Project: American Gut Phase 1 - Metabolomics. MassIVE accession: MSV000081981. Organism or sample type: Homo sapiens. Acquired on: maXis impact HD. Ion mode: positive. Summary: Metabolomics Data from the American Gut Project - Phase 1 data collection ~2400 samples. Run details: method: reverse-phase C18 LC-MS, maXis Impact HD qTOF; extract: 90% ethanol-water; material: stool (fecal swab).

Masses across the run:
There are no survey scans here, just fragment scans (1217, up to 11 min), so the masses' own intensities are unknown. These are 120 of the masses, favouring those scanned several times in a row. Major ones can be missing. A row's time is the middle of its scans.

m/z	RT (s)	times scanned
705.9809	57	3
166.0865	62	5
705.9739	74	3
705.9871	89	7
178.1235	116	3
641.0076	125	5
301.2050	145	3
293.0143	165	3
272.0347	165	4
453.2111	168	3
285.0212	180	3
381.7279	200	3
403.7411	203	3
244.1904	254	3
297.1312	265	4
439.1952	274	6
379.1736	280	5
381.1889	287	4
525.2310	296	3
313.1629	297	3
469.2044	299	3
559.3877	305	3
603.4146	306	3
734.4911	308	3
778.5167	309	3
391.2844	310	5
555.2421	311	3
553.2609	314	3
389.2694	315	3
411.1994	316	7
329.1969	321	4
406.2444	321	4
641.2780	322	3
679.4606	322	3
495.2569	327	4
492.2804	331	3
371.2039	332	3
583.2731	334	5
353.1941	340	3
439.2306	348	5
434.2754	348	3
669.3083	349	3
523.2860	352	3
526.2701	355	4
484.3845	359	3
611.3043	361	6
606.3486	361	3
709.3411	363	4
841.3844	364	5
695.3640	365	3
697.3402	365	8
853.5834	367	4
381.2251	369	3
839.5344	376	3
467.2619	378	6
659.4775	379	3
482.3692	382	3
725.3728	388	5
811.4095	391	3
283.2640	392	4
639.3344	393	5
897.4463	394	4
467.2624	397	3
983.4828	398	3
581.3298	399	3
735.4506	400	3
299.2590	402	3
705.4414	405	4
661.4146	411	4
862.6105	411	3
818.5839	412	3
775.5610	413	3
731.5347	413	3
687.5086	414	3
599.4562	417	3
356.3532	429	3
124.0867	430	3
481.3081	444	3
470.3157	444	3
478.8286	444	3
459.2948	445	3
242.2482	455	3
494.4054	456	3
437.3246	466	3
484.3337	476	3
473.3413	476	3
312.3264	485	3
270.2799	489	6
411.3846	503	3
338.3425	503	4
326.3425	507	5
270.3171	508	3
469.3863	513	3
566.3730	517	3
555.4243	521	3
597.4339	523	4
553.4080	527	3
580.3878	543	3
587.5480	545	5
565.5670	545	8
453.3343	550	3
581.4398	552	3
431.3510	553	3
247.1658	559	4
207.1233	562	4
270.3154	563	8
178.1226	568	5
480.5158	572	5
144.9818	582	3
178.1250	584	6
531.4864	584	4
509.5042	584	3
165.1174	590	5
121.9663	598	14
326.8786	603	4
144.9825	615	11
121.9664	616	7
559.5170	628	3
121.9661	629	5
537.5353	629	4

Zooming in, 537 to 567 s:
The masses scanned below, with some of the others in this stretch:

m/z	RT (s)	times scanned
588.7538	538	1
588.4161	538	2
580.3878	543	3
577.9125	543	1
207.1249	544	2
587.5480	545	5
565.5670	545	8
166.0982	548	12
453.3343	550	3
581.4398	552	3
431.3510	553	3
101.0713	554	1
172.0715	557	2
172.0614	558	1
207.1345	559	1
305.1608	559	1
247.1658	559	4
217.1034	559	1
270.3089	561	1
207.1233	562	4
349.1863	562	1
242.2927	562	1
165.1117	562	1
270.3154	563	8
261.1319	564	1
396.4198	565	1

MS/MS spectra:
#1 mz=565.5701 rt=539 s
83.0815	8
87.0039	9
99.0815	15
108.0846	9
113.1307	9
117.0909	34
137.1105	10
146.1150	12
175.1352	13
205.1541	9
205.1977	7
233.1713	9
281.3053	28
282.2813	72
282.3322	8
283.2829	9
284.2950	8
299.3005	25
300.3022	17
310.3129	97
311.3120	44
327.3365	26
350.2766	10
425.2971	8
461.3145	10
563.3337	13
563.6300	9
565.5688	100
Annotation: Ion formula probably C36H73N2O2+. This scan alone may not settle the call.

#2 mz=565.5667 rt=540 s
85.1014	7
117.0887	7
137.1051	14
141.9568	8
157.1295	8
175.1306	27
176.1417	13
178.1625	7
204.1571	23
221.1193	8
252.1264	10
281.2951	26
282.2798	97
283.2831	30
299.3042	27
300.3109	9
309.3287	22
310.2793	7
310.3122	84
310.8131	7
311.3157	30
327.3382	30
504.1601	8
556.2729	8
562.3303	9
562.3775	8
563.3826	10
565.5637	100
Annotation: Ion formula probably C36H73N2O2+.

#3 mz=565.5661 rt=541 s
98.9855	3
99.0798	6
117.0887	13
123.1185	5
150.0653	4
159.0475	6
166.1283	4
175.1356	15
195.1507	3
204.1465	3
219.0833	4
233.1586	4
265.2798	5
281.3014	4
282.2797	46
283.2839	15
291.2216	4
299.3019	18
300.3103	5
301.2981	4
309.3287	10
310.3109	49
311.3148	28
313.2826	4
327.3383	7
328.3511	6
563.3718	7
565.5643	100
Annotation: Ion formula probably C36H73N2O2+. Confidence 0.81.
Possible structures for C36H72N2O2 [M+H]+ (probability):
N-[2-(hexadecanoylamino)ethyl]octadecanamide, CCCCCCCCCCCCCCCCCC(=O)NCCNC(=O)CCCCCCCCCCCCCCC, p=0.29
N-[4-(hexadecanoylamino)butyl]hexadecanamide, CCCCCCCCCCCCCCCC(=O)NCCCCNC(=O)CCCCCCCCCCCCCCC, p=0.12
other, p=0.59
Annotated peaks:
m/z 99.0798 C6H11O+
m/z 175.1356 C12H17N+•
m/z 282.2797 C18H36NO+
m/z 310.3109 C20H40NO+
m/z 313.2826 C18H37N2O2+
m/z 327.3383 C20H43N2O+
m/z 565.5643 precursor

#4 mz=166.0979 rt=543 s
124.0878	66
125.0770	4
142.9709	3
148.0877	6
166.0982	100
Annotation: Ion formula probably C8H12N3O+. This scan alone may not settle the call.

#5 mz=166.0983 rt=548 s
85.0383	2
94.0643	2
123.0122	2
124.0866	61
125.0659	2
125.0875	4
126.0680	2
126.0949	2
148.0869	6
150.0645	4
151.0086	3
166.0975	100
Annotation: Likely formula C8H11N3O ([M+H]+, ion C8H12N3O+). This scan alone may not settle the call. Confidence 0.73.
Annotated peaks:
m/z 124.0866 C6H10N3+ loss of C2H2O
m/z 148.0869 C8H10N3+ loss of H2O
m/z 166.0975 precursor

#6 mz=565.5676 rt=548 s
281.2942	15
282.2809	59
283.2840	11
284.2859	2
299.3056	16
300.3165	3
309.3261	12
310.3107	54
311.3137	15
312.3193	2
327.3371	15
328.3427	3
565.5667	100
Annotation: Composition C36H73N2O2+; not identified further. This scan alone may not settle the call. Confidence 0.98.
Annotated peaks:
m/z 281.2942 C18H37N2+
m/z 299.3056 C18H39N2O+
m/z 309.3261 C20H41N2+
m/z 310.3107 C20H40NO+
m/z 327.3371 C20H43N2O+
m/z 565.5667 precursor

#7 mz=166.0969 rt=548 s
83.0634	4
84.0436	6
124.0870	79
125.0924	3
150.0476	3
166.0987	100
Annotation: Precursor loses C2H2O to 124.0870. Ranked ion formulas (unconfirmed): C8H12N3O+ 0.74. Top candidate: [M+H]+ of C8H11N3O. Assuming C8H12N3O+: fragments: 124.0870 C6H10N3+, 84.0436 C4H6NO+. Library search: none.

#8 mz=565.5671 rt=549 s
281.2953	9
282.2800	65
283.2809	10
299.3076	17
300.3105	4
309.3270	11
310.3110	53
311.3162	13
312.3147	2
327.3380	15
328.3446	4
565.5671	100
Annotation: [M+H]+ of C36H72N2O2; probably N-[2-(hexadecanoylamino)ethyl]octadecanamide, CCCCCCCCCCCCCCCCCC(=O)NCCNC(=O)CCCCCCCCCCCCCCC or a near isomer. Confidence 0.73.
Annotated peaks:
m/z 281.2953 C18H37N2+
m/z 282.2800 C18H36NO+
m/z 309.3270 C20H41N2+
m/z 310.3110 C20H40NO+
m/z 327.3380 C20H43N2O+
m/z 565.5671 precursor

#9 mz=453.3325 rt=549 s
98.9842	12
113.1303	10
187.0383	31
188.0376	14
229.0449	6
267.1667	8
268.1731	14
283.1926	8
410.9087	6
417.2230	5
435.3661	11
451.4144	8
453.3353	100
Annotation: Ion formula probably C23H50O6P+. This scan alone may not settle the call.

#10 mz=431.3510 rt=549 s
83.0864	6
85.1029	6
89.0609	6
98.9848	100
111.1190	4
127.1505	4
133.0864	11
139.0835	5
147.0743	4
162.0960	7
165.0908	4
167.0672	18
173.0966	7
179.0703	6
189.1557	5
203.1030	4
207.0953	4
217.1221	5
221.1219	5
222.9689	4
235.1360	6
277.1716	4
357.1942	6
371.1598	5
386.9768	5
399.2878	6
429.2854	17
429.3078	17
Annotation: Ion formula probably C28H47O3+. This scan alone may not settle the call. Some main peaks are unassigned, so the spectrum may be mixed.

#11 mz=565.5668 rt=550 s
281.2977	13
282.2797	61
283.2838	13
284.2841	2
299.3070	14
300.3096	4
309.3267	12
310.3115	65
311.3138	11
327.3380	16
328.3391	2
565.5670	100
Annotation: [M+H]+ of C36H72N2O2; probably N-[2-(hexadecanoylamino)ethyl]octadecanamide, CCCCCCCCCCCCCCCCCC(=O)NCCNC(=O)CCCCCCCCCCCCCCC or a near isomer. Confidence 0.73.
Annotated peaks:
m/z 282.2797 C18H36NO+
m/z 309.3267 C20H41N2+
m/z 310.3115 C20H40NO+
m/z 327.3380 C20H43N2O+
m/z 565.5670 precursor

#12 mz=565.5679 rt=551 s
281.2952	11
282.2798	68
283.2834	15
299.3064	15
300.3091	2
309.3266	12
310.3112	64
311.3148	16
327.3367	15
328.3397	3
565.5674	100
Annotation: [M+H]+ of C36H72N2O2; probably N-[2-(hexadecanoylamino)ethyl]octadecanamide, CCCCCCCCCCCCCCCCCC(=O)NCCNC(=O)CCCCCCCCCCCCCCC or a near isomer. Confidence 0.73. Class: Fatty Acyls.
Annotated peaks:
m/z 281.2952 C18H37N2+
m/z 282.2798 C18H36NO+
m/z 299.3064 C18H39N2O+
m/z 309.3266 C20H41N2+
m/z 310.3112 C20H40NO+
m/z 327.3367 C20H43N2O+
m/z 565.5674 precursor

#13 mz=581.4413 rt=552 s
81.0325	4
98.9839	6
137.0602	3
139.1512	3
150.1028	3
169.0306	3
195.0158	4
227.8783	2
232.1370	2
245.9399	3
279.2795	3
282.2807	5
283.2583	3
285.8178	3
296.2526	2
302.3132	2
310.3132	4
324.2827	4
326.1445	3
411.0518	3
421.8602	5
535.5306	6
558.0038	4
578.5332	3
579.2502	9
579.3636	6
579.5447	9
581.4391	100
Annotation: Ion formula probably C32H62NaO7+. Another ion of the same compound would help confirm this.

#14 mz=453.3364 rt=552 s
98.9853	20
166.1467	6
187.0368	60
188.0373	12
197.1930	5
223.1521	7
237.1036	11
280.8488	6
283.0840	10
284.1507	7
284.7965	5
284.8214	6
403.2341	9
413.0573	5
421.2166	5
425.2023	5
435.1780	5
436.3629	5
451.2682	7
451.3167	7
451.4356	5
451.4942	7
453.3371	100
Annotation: Ion formula probably C30H45O3+. This scan alone may not settle the call. Some main peaks are unassigned, so the spectrum may be mixed.

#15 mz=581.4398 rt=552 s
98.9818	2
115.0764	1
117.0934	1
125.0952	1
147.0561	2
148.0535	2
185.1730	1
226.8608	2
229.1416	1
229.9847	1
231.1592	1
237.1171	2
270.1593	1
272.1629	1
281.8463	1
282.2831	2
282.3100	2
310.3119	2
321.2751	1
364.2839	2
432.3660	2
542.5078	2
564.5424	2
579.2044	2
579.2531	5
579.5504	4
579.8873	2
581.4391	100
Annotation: Ion formula probably C32H62NaO7+. Another ion of the same compound would help confirm this.

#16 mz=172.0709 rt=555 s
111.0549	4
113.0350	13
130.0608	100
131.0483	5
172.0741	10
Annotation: Likely formula C6H9N3O3 ([M+H]+, ion C6H10N3O3+). This scan alone may not settle the call. Confidence 0.84.
Annotated peaks:
m/z 111.0549 C5H7N2O+ loss of CH3NO2
m/z 113.0350 C4H5N2O2+ loss of C2H5NO
m/z 130.0608 C4H8N3O2+ loss of C2H2O

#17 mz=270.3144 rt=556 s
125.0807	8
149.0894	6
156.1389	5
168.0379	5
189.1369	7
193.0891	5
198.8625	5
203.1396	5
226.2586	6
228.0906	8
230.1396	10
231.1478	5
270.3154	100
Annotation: Ion formula probably C18H40N+. This scan alone may not settle the call.

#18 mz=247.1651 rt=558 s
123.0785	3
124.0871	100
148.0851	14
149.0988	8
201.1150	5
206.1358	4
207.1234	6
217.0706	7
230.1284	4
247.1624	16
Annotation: Ion formula probably C12H19N6+. This scan alone may not settle the call. Confidence 0.76.
Annotated peaks:
m/z 124.0871 C6H10N3+

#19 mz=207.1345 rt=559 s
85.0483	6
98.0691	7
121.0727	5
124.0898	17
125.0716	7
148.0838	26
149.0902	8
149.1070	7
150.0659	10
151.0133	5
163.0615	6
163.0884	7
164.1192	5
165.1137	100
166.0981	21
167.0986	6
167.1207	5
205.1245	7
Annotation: Ion formula probably C9H15N6+. Another ion of the same compound would help confirm this. Confidence 0.60.
Annotated peaks:
m/z 165.1137 C8H13N4+ loss of CH2N2

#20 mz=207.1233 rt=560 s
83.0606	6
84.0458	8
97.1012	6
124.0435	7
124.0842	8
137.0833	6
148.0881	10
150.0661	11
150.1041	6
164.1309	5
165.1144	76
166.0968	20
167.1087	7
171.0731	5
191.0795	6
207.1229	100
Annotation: Likely formula C10H14N4O ([M+H]+, ion C10H15N4O+).

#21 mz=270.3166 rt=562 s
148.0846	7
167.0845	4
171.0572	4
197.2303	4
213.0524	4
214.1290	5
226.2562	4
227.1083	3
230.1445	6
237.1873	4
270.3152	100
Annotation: Ion formula probably C18H40N+. This scan alone may not settle the call.

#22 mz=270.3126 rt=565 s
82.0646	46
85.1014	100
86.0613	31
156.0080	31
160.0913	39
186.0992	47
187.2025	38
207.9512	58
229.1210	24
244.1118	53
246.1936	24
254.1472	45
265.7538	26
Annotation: No formula scored well. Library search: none.

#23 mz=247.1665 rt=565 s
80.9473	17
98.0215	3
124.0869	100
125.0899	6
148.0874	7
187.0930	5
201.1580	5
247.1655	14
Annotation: Ion formula probably C12H19N6+. This scan alone may not settle the call. Confidence 0.86.
Annotated peaks:
m/z 124.0869 C6H10N3+
m/z 148.0874 C8H10N3+ loss of C4H9N3
m/z 247.1655 precursor

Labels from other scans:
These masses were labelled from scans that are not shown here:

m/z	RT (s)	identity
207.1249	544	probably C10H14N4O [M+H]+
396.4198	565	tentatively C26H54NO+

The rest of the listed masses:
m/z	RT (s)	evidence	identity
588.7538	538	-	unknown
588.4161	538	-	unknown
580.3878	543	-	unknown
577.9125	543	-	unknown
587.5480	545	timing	probably [M+Na]+ of the molecule that gives 565.5670 (likely N-[2-(hexadecanoylamino)ethyl]octadecanamide or an isomer), usually a lab contaminant
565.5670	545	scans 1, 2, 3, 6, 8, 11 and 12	likely N-[2-(hexadecanoylamino)ethyl]octadecanamide or an isomer, C36H72N2O2 [M+H]+, usually a lab contaminant
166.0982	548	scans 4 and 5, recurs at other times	probably C8H11N3O [M+H]+ (perhaps background, or a peak's tail)
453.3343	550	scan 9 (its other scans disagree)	tentatively C23H50O6P+
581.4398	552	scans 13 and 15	tentatively C32H62NaO7+
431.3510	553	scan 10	tentatively C28H47O3+ (the spectrum may be mixed)
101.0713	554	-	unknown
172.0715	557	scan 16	probably C6H9N3O3 [M+H]+
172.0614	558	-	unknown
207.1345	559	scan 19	tentatively C9H15N6+
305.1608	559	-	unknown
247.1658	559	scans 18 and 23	tentatively C12H19N6+
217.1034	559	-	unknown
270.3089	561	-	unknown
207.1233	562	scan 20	probably C10H14N4O [M+H]+
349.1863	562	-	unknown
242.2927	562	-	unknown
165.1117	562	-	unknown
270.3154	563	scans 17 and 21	tentatively C18H40N+
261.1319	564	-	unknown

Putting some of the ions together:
- At 545 s, 2 masses probably come from one molecule, likely N-[2-(hexadecanoylamino)ethyl]octadecanamide or an isomer (C36H72N2O2), usually a lab contaminant: 565.5670 [M+H]+ and 587.5480 [M+Na]+.